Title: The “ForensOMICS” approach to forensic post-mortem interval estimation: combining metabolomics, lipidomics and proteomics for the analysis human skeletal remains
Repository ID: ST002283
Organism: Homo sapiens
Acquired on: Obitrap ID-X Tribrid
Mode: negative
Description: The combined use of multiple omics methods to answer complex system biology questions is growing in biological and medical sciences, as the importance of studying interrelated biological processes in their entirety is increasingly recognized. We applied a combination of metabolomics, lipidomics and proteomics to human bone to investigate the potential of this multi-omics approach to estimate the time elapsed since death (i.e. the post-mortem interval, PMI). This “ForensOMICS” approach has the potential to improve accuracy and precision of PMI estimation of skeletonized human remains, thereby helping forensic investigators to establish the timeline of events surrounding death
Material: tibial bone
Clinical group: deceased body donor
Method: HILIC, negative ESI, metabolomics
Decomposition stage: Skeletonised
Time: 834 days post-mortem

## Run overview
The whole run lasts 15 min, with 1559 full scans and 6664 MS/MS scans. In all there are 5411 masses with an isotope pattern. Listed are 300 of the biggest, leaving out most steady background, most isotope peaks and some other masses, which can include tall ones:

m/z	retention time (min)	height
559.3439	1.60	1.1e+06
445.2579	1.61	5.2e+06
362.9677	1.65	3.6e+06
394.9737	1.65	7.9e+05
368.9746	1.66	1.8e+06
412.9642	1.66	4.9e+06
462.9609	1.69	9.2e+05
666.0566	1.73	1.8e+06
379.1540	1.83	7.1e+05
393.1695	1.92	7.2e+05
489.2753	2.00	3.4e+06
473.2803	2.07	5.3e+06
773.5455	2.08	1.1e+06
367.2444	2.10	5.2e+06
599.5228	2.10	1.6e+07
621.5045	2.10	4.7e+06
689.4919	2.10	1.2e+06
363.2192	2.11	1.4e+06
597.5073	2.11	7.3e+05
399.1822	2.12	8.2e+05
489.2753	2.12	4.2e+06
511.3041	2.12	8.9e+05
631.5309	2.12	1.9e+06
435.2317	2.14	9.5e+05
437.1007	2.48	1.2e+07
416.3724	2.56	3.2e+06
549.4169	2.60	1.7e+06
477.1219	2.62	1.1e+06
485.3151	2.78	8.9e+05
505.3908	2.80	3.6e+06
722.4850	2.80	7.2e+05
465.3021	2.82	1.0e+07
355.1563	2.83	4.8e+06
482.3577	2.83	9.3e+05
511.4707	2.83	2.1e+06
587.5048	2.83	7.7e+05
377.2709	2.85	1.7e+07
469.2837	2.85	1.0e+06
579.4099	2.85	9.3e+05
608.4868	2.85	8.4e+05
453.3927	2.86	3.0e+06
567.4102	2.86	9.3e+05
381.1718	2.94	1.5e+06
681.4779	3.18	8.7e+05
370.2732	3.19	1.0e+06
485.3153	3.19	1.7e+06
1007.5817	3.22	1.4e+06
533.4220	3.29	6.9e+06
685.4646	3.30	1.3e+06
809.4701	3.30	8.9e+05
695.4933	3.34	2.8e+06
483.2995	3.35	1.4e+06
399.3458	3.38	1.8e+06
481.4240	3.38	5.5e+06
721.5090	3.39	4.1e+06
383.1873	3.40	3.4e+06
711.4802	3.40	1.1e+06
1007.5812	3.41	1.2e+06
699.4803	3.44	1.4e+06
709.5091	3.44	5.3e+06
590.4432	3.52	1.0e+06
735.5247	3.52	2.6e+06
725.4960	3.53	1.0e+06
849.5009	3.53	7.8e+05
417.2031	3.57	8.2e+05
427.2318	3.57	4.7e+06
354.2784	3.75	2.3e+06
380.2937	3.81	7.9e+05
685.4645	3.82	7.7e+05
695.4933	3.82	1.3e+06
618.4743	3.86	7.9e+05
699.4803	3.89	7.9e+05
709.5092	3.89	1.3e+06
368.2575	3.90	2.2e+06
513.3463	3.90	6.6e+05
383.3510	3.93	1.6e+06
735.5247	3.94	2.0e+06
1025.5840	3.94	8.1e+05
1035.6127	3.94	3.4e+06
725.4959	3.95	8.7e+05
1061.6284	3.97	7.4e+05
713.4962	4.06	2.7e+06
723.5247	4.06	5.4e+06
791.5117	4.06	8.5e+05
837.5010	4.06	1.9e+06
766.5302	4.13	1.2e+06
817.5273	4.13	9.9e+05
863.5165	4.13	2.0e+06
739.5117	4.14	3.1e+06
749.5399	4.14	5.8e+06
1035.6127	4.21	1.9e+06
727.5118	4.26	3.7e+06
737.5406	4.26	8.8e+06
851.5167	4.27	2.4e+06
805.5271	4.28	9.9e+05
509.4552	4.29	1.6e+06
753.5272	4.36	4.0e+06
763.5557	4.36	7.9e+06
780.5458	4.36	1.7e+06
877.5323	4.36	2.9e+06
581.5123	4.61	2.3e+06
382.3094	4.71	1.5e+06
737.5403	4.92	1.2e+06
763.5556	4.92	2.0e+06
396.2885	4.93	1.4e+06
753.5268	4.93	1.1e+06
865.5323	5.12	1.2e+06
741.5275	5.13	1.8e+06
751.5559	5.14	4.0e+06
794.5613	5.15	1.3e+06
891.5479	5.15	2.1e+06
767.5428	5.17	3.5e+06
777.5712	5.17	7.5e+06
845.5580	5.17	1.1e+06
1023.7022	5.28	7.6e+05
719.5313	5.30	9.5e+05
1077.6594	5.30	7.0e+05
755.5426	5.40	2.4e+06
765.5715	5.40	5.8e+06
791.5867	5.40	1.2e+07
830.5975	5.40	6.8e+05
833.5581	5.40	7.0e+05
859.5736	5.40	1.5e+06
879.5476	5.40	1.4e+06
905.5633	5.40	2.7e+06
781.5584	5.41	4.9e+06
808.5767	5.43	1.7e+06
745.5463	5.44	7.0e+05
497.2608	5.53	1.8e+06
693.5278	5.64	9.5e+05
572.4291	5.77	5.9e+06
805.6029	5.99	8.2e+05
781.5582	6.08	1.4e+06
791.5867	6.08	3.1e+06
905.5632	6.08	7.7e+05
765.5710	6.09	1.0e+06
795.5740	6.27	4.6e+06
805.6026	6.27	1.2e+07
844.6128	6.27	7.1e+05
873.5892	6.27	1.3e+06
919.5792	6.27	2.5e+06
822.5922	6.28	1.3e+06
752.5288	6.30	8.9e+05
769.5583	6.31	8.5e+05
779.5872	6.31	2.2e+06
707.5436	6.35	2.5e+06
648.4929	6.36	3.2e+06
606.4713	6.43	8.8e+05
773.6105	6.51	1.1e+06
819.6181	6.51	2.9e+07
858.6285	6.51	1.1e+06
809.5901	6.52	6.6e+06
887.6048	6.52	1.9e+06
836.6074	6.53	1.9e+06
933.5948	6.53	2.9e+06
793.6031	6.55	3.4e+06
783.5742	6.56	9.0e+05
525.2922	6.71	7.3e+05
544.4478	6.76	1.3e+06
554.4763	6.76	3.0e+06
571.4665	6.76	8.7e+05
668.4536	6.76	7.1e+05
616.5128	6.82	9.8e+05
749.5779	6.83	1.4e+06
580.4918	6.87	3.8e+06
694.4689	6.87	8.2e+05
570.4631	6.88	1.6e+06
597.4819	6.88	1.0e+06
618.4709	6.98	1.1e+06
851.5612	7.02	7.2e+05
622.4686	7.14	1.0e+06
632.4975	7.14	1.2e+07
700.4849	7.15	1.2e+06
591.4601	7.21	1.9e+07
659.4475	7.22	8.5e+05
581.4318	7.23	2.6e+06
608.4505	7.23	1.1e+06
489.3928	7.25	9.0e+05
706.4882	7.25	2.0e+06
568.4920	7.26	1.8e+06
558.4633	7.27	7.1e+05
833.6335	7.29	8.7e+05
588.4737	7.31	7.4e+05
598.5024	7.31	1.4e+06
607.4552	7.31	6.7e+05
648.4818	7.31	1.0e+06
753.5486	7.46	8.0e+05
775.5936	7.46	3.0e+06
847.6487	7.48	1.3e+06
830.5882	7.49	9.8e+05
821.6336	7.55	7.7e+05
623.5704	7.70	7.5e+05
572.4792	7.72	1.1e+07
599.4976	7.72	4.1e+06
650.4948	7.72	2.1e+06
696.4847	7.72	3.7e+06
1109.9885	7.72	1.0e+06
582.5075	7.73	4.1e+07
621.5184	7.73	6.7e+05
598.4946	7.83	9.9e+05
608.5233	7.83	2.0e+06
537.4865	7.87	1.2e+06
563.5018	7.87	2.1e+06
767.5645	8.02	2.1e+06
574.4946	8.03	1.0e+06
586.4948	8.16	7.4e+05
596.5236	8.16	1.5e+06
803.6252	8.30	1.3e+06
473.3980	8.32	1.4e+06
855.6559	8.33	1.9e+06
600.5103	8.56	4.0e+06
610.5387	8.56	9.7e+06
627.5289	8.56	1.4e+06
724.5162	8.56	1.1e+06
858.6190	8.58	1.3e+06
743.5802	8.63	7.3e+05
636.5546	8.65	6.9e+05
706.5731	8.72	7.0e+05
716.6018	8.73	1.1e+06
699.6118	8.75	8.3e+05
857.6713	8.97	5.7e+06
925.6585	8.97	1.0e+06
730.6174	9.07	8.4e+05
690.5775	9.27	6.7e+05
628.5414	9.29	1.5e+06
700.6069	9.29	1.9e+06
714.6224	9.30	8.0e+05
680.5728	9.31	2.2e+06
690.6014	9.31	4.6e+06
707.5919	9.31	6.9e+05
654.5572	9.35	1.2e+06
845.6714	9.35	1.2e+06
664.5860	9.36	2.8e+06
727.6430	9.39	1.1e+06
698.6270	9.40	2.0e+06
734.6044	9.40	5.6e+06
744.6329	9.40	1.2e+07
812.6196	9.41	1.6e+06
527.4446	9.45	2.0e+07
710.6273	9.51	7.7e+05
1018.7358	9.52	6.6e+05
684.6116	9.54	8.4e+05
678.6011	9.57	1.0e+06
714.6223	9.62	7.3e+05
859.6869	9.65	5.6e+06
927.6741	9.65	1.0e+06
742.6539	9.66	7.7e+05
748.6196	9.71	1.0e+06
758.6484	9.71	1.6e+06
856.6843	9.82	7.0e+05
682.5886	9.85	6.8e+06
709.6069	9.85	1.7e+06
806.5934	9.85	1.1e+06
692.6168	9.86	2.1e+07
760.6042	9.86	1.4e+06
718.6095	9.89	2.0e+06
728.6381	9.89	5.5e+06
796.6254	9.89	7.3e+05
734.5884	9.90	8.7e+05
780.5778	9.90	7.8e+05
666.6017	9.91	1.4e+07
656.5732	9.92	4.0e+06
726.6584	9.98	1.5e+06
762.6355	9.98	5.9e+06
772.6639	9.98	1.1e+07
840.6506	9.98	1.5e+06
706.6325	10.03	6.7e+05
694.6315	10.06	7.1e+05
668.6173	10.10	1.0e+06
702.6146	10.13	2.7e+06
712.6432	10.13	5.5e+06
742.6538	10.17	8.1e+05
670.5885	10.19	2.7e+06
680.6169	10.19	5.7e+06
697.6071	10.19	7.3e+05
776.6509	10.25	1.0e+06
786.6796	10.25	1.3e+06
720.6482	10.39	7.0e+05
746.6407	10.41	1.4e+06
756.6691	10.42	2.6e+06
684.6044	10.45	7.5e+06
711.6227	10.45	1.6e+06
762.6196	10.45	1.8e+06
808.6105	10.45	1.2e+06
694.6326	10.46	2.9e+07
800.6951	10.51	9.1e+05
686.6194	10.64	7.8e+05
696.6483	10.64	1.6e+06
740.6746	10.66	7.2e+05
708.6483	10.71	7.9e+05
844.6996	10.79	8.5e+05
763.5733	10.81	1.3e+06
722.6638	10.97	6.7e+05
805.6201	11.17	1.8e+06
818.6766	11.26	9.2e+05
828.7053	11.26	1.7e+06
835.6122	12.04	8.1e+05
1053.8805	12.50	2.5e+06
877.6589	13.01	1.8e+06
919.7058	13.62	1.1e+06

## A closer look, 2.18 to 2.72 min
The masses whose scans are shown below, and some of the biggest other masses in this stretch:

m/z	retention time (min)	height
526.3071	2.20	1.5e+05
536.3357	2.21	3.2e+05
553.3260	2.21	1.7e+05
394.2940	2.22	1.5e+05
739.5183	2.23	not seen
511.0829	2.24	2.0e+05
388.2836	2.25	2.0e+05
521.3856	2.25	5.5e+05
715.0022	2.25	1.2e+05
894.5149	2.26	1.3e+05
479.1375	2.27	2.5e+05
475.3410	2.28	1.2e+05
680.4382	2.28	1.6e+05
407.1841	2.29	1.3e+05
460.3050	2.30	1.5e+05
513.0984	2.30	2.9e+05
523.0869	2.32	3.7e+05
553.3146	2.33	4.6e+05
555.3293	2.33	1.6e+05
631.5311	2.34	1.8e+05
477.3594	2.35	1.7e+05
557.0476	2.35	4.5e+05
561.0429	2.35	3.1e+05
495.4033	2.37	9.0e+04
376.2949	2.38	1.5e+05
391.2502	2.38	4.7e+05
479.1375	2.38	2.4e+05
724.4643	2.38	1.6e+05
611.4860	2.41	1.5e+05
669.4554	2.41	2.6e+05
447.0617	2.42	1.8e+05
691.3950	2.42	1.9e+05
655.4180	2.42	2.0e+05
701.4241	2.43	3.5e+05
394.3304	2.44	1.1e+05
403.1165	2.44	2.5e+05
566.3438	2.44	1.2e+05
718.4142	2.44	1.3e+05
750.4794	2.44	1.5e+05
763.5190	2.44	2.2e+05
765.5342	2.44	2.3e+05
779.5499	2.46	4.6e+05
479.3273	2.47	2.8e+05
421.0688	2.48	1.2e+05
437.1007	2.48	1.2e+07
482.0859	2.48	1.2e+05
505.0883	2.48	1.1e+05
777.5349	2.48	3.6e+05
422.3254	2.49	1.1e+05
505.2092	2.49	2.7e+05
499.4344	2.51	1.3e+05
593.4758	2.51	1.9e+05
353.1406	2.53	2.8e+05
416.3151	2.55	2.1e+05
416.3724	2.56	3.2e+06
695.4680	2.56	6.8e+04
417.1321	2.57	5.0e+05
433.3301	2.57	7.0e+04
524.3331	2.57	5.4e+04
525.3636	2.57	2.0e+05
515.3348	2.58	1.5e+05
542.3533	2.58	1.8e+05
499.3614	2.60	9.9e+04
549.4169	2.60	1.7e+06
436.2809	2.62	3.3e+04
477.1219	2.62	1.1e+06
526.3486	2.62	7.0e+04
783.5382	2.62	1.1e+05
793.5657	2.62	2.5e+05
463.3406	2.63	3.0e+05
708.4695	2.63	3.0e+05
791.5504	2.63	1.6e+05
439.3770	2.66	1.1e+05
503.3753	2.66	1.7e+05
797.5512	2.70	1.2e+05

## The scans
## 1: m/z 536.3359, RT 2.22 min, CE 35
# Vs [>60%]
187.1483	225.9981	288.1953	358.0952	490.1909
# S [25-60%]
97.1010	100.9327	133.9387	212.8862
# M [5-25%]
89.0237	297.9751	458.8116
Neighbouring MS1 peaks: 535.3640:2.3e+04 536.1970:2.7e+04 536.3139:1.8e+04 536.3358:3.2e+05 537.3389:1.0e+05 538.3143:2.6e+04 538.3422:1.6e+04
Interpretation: No annotation.

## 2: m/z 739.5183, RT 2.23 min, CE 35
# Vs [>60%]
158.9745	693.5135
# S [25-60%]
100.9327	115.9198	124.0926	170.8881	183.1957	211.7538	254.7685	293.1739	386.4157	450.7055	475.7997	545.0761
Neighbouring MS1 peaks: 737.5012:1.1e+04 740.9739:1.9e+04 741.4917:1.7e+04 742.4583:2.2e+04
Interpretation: Ion formula C39H71N4O9-; adduct and structure open. A better scan would help confirm this. Much of the strong signal is not assigned to this ion.

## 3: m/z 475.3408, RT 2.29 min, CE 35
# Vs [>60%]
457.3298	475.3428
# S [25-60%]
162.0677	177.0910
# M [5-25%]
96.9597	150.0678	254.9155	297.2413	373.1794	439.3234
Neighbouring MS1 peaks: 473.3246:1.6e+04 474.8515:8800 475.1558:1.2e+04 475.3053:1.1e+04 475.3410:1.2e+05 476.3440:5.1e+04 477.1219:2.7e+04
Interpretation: Ion formula C29H47O5-; adduct and structure open. Confidence 1.00. Class: Prenol lipids.
Peak formulas, by exact mass: m/z 475.3428 C29H47O5- precursor; m/z 457.3298 C29H45O4-; m/z 439.3234 C29H43O3-; m/z 297.2413 C18H33O3-; m/z 177.0910 C11H13O2-

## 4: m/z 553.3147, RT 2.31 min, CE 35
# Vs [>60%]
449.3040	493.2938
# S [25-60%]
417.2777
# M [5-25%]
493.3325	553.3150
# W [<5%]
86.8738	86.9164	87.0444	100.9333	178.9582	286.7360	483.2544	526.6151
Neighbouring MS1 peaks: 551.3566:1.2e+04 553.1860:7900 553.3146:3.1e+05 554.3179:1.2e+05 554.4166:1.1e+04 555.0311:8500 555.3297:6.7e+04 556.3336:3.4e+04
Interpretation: Tentative composition C33H45O7-. Confidence 0.81.
Peak formulas, by exact mass: m/z 553.3150 C33H45O7- precursor; m/z 493.2938 C31H41O5-; m/z 449.3040 C30H41O3-; m/z 417.2777 C29H37O2-

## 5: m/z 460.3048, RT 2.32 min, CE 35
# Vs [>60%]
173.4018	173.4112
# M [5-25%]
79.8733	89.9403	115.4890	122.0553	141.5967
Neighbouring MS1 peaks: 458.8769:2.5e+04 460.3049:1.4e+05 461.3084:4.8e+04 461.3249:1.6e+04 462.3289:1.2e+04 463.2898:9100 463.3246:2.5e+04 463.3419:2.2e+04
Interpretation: Tentative composition C25H43NNaO5-. Another ion of the same compound would help confirm this. Much of the strong signal is not assigned to this ion.

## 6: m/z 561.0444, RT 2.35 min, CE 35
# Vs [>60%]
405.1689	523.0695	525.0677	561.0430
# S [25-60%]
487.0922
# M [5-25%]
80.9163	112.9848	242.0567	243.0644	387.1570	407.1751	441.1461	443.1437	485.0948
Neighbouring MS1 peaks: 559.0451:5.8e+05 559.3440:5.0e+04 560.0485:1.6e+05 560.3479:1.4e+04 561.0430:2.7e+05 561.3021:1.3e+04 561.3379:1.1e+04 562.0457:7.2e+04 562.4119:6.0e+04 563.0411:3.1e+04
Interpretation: Losses from the precursor: HCl to 525.0677.

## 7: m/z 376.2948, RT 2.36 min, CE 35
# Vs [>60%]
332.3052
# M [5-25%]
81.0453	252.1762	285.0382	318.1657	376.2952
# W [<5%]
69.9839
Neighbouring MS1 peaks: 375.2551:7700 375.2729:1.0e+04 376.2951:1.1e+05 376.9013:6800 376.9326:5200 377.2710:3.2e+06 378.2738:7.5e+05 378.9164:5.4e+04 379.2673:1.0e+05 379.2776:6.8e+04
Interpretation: Losses from the precursor: CO2 to 332.3052. Formula candidates: C22H38N3O2-, score 0.49.

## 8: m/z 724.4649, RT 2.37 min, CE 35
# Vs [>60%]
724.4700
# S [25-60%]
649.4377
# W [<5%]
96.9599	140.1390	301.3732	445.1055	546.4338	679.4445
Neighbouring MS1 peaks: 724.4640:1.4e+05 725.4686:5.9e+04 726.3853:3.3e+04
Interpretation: Losses from the precursor: CH3NO to 679.4445. Formula candidates: C36H72NO9P2-, score 0.33.

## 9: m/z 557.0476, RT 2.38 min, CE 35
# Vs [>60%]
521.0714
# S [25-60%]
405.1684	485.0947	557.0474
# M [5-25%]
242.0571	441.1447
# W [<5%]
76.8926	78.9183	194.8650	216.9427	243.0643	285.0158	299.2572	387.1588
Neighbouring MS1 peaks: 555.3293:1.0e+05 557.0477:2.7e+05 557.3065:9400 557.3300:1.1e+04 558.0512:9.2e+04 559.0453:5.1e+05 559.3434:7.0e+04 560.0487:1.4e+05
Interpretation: Likely formula C25H29BrCl2O5 ([M-H]-, ion C25H28BrCl2O5-). Confidence 0.72.
Ranked candidates for C25H29BrCl2O5 [M-H]-: Napyradiomycin B3, C=C1CCC(Br)C(C)(C)C1CC12OC(C)(C)C(Cl)CC1(Cl)C(=O)c1c(O)cc(O)cc1C2=O: 0.34; none of these: 0.66
Peak formulas, by exact mass: m/z 557.0474 C25H28BrCl2O5- precursor; m/z 521.0714 C25H27BrClO5-

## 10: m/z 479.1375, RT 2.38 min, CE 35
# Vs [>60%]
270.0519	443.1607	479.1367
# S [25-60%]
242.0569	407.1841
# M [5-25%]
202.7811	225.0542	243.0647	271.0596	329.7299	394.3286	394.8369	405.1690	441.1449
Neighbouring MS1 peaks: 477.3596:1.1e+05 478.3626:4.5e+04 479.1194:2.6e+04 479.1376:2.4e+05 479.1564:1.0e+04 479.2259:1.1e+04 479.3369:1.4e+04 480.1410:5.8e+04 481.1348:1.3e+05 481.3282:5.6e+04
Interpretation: Losses from the precursor: HCl to 443.1607. Formula candidates: C26H24ClN2O5-, score 0.17.

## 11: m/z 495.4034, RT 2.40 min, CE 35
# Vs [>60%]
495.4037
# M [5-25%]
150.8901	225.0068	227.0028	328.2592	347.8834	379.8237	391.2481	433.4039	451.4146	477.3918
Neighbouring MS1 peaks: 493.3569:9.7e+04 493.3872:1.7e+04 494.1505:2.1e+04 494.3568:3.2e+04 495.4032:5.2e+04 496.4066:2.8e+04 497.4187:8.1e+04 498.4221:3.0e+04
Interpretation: Tentative composition C30H55O5-. Confidence 0.61.
Ranked candidates for C30H56O5 [M-H]-: 2-dodecyl-2-(12-ethoxydodec-2-enyl)butanedioic acid, CCCCCCCCCCCCC(CC=CCCCCCCCCCOCC)(CC(=O)O)C(=O)O: 0.11; none of these: 0.89
Peak formulas, by exact mass: m/z 495.4037 C30H55O5- precursor; m/z 477.3918 C30H53O4-; m/z 451.4146 C29H55O3-; m/z 433.4039 C29H53O2-

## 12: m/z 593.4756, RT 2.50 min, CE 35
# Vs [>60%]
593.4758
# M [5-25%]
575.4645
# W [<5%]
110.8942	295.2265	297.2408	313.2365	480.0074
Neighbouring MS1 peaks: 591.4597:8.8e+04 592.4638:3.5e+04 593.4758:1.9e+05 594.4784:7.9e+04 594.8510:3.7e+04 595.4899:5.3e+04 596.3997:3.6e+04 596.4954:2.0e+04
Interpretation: Likely formula C36H66O6 ([M-H]-, ion C36H65O6-). Confidence 0.96.
Peak formulas, by exact mass: m/z 593.4758 C36H65O6- precursor; m/z 575.4645 C36H63O5-; m/z 313.2365 C18H33O4-; m/z 297.2408 C18H33O3-; m/z 295.2265 C18H31O3-

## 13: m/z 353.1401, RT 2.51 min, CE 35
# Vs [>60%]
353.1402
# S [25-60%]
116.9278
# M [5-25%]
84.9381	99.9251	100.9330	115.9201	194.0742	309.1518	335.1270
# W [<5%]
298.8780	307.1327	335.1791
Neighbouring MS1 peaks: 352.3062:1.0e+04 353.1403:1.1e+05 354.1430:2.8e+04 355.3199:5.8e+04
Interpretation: Losses from the precursor: H2O to 335.1270, CO2 to 309.1518.

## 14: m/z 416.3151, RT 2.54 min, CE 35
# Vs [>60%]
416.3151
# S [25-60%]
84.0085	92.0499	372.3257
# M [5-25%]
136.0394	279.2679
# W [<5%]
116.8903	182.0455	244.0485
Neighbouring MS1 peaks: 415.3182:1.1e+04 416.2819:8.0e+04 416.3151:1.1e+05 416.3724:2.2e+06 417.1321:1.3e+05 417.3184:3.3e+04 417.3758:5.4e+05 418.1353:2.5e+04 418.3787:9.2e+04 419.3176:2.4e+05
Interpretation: Ion formula C26H42NO3-; adduct and structure open. Confidence 0.94.
Peak formulas, by exact mass: m/z 416.3151 C26H42NO3- precursor; m/z 372.3257 C25H42NO-; m/z 279.2679 C19H35O-; m/z 136.0394 C7H6NO2-; m/z 92.0499 C6H6N-; m/z 84.0085 C3H2NO2-

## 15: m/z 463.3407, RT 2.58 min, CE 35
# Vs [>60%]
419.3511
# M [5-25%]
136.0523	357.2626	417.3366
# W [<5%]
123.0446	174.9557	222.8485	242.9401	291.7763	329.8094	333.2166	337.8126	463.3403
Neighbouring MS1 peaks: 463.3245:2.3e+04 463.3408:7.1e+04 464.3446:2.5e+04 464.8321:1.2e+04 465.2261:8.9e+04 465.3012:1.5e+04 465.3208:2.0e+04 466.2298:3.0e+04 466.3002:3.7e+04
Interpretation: Ion formula C28H47O5-; adduct and structure open. Confidence 0.98.
Peak formulas, by exact mass: m/z 463.3403 C28H47O5- precursor; m/z 419.3511 C27H47O3-; m/z 417.3366 C27H45O3-; m/z 357.2626 C20H37O5-; m/z 123.0446 C7H7O2-

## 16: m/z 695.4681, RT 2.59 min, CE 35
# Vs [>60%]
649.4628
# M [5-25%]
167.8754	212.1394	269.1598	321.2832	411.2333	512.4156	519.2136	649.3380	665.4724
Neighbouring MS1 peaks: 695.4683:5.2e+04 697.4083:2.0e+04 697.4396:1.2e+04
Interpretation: Tentative composition C39H67O10-. A better scan would help confirm this. Confidence 0.83.
Peak formulas, by exact mass: m/z 649.4628 C38H65O8-; m/z 411.2333 C22H35O7-; m/z 269.1598 C11H25O7-

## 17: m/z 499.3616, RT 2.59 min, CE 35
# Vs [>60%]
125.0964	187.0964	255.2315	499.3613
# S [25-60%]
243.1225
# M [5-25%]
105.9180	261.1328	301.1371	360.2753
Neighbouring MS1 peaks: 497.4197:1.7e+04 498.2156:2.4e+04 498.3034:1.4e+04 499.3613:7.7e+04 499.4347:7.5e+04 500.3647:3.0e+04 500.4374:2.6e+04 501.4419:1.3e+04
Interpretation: Ion formula C28H51O7-; adduct and structure open. Confidence 1.00. Class: Glycerolipids.
Peak formulas, by exact mass: m/z 499.3613 C28H51O7- precursor; m/z 261.1328 C12H21O6-; m/z 255.2315 C16H31O2-; m/z 243.1225 C12H19O5-; m/z 187.0964 C9H15O4-; m/z 125.0964 C8H13O-

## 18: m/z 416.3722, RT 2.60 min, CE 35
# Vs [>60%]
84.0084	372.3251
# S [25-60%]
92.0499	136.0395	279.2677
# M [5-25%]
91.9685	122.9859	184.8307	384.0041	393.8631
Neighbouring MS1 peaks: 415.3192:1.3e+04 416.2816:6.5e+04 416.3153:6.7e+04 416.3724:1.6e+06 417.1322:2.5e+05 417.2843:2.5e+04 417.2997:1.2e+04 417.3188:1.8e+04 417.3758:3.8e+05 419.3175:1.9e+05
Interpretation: Formula candidates: C24H50NO4-, score 0.69. Top candidate: [M-H]- of C24H51NO4. Assuming C24H50NO4-: assigned product ions: 92.0499 C6H6N-, 84.0084 C3H2NO2-.

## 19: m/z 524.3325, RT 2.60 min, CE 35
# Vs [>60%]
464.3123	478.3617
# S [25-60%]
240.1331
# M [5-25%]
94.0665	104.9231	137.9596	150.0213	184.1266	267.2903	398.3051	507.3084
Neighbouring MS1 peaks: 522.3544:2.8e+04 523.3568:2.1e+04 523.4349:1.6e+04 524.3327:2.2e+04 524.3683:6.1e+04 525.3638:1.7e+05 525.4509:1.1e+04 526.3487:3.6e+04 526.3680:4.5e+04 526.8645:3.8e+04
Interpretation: Tentative composition C25H51NO8P-. A better scan would help confirm this. Confidence 0.70. The spectrum may be mixed.
Peak formulas, by exact mass: m/z 507.3084 C25H48O8P-; m/z 464.3123 C23H47NO6P-; m/z 398.3051 C19H45NO5P-; m/z 137.9596 CHNO5P-; m/z 94.0665 C6H8N-

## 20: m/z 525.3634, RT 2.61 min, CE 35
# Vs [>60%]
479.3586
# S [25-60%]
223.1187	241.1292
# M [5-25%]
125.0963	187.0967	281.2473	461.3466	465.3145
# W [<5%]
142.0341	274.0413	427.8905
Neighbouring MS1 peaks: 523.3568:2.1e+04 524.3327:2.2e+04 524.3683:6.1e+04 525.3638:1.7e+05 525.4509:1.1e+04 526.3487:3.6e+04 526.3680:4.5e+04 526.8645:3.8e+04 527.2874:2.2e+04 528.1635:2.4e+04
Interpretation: Losses from the precursor: CH2O2 to 479.3586. Formula candidates: C27H49N4O6-, score 0.20.

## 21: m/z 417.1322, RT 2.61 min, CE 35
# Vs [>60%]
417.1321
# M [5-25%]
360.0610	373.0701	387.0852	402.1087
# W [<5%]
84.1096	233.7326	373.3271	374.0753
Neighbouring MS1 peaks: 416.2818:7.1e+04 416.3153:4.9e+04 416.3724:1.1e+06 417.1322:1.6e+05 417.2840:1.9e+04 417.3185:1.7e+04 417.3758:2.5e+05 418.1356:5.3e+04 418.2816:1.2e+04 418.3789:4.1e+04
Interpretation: Tentative composition C25H21O6-. Confidence 0.54. The spectrum may be mixed.
Ranked candidates for C25H22O6 [M-H]-: CC1(C)C=Cc2c(cc3oc4c(c(=O)c3c2O)CC2c3c-4ccc(O)c3OC2(C)C)O1 (in silico): 0.10; none of these: 0.90
Peak formulas, by exact mass: m/z 417.1321 C25H21O6- precursor; m/z 387.0852 C23H15O6-; m/z 373.0701 C22H13O6-

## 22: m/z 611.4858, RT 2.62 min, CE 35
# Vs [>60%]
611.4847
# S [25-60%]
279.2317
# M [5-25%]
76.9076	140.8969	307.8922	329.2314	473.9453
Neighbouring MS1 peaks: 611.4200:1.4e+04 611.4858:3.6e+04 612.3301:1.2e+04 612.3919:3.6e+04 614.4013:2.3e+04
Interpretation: Tentative composition C36H67O7-. A better scan would help confirm this. Confidence 0.74.
Peak formulas, by exact mass: m/z 611.4847 C36H67O7- precursor; m/z 329.2314 C18H33O5-; m/z 279.2317 C18H31O2-

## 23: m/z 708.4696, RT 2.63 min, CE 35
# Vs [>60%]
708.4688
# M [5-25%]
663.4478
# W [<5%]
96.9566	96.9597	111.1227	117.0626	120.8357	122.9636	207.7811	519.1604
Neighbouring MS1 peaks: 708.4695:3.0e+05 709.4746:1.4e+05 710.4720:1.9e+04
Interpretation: Losses from the precursor: CH3NO to 663.4478. Formula candidates: C36H70NO10S-, score 0.09.

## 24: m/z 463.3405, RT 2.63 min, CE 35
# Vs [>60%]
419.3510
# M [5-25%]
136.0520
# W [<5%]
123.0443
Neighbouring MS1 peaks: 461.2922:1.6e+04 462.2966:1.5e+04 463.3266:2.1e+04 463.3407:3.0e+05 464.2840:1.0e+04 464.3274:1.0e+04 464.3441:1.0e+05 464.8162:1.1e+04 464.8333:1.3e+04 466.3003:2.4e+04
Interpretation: Ion formula C28H47O5-; adduct and structure open. Confidence 0.98. Class: Prenol lipids.
Peak formulas, by exact mass: m/z 419.3510 C27H47O3-

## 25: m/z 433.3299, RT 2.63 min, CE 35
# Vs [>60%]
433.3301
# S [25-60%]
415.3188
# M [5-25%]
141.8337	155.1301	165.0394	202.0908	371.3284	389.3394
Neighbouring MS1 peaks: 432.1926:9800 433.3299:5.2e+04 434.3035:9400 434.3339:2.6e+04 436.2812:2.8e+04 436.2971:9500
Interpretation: Tentative composition C27H45O4-. A better scan would help confirm this. Confidence 0.77.
Ranked candidates for C27H46O4 [M-H]-: Bile acid, CCC1C(O)C2C3CCC(C(C)CC(C)C(=O)O)C3(C)CCC2C2(C)CCC(O)CC12: 0.11; 3beta,7beta-Dihydroxy-5beta-cholestan-26-oic acid, CC(CCCC(C)C1CCC2C3C(O)CC4CC(O)CCC4(C)C3CCC12C)C(=O)O: 0.07; 3beta,12alpha-Dihydroxy-5beta-cholestan-26-oic acid, CC(CCCC(C)C1CCC2C3CCC4CC(O)CCC4(C)C3CC(O)C12C)C(=O)O: 0.04; none of these: 0.78
Peak formulas, by exact mass: m/z 433.3301 C27H45O4- precursor; m/z 415.3188 C27H43O3-; m/z 389.3394 C26H45O2-; m/z 371.3284 C26H43O-

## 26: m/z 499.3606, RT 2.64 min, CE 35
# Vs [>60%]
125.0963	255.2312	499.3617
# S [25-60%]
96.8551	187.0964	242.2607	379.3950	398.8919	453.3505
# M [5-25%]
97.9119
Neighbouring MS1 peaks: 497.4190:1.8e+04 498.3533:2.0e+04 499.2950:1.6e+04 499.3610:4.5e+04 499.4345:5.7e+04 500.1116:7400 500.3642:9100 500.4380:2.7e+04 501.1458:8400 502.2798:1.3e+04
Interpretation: Tentative composition C28H51O7-. The spectrum may be mixed.
Peak formulas, by exact mass: m/z 499.3617 C28H51O7- precursor; m/z 255.2312 C16H31O2-; m/z 187.0964 C9H15O4-; m/z 125.0963 C8H13O-

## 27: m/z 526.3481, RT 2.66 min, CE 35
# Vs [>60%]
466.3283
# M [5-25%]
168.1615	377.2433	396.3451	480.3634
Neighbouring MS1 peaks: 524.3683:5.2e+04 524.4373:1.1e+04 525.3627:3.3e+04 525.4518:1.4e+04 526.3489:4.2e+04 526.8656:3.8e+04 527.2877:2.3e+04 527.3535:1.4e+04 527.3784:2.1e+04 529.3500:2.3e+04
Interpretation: Ion formula C25H53NO8P-; adduct and structure open. Confidence 0.97. Class: Glycerophospholipids. A better scan would help confirm this.
Peak formulas, by exact mass: m/z 466.3283 C23H49NO6P-; m/z 396.3451 C24H46NO3-; m/z 377.2433 C19H38O5P-

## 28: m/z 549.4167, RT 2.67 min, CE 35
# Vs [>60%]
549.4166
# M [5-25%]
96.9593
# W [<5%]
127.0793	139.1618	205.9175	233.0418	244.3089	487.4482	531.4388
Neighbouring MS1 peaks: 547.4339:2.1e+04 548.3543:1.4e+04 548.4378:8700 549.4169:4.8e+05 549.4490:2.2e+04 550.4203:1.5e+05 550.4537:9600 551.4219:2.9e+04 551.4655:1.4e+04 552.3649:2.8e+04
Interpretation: Formula candidates: C30H61O6S-, score 0.08.

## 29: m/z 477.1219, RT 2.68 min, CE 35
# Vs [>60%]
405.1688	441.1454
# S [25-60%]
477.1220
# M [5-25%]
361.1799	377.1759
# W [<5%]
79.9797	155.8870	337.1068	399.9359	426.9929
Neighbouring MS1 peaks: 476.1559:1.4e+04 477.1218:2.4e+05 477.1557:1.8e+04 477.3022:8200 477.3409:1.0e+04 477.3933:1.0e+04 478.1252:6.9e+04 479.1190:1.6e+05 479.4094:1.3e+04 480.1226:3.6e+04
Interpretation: Tentative composition C25H27Cl2O5-. Confidence 0.60.
Peak formulas, by exact mass: m/z 477.1220 C25H27Cl2O5- precursor; m/z 441.1454 C25H26ClO5-; m/z 377.1759 C24H25O4-; m/z 361.1799 C24H25O3-; m/z 337.1068 C20H17O5-

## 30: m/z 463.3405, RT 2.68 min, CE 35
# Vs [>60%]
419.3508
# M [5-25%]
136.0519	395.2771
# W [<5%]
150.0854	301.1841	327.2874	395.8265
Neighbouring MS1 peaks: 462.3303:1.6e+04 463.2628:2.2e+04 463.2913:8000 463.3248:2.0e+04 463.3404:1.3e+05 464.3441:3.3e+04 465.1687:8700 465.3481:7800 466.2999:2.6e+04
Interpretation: Tentative composition C28H47O5-. A better scan would help confirm this. Confidence 0.85.
Peak formulas, by exact mass: m/z 419.3508 C27H47O3-; m/z 395.2771 C23H39O5-; m/z 327.2874 C20H39O3-

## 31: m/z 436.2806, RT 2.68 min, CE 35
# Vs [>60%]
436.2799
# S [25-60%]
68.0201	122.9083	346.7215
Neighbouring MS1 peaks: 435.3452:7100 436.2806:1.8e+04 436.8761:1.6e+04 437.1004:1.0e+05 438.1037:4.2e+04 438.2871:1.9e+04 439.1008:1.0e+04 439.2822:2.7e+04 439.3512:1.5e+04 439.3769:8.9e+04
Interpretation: Ion formula C21H43NO6P-; adduct and structure open. A better scan would help confirm this. Much of the strong signal is not assigned to this ion.

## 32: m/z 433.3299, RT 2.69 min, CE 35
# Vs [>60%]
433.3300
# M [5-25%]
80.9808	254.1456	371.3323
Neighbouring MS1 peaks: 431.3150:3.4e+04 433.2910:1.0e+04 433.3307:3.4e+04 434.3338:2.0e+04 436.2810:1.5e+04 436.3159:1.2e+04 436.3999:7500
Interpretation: Tentative composition C27H45O4-. A better scan would help confirm this.

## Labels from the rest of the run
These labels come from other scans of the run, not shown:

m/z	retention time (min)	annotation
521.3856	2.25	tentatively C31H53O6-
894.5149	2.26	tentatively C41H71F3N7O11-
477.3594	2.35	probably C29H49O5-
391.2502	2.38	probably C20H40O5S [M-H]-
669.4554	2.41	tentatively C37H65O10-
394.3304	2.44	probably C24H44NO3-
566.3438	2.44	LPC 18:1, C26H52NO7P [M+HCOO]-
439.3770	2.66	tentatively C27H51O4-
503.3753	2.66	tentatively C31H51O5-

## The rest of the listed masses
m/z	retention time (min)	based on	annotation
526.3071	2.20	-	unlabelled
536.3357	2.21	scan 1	unlabelled
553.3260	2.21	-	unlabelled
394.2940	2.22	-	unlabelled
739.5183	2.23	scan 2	probably C39H71N4O9- (the spectrum may be mixed) (not in the survey scan, so doubtful)
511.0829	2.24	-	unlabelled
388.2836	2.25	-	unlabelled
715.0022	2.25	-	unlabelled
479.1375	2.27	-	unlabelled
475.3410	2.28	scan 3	C29H47O5-
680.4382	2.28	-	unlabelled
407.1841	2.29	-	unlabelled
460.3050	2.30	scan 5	tentatively C25H43NNaO5- (the spectrum may be mixed)
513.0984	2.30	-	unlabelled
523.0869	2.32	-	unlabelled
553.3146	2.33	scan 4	tentatively C33H45O7-
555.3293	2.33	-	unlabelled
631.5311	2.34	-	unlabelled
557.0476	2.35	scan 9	probably C25H29BrCl2O5 [M-H]-
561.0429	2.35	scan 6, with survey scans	probably an isotope peak of 559.0452
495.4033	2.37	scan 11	tentatively C30H55O5-
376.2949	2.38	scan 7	unlabelled
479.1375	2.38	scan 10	unlabelled
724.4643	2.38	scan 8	unlabelled
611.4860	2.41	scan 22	tentatively C36H67O7-
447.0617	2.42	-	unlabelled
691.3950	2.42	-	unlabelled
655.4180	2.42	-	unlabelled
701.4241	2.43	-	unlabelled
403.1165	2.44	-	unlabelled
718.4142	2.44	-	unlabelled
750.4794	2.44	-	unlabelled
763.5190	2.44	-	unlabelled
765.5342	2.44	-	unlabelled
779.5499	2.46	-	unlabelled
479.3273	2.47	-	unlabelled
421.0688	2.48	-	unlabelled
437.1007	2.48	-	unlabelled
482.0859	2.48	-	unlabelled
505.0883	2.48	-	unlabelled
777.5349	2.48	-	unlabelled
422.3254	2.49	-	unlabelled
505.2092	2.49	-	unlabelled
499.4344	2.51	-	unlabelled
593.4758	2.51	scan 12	probably C36H66O6 [M-H]-
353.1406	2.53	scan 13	unlabelled
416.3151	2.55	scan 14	C26H42NO3-
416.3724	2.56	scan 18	unlabelled
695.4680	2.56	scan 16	tentatively C39H67O10-
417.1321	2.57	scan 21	tentatively C25H21O6- (the spectrum may be mixed)
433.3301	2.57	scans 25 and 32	tentatively C27H45O4-
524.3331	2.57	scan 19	tentatively C25H51NO8P- (the spectrum may be mixed)
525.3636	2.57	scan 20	unlabelled
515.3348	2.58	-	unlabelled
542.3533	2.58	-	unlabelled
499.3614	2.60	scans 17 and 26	C28H51O7-
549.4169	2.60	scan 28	unlabelled
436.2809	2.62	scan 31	probably C21H43NO6P- (the spectrum may be mixed)
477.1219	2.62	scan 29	tentatively C25H27Cl2O5-
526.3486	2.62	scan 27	probably C25H53NO8P-
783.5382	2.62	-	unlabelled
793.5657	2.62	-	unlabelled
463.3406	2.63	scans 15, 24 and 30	C28H47O5-
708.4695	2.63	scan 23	unlabelled
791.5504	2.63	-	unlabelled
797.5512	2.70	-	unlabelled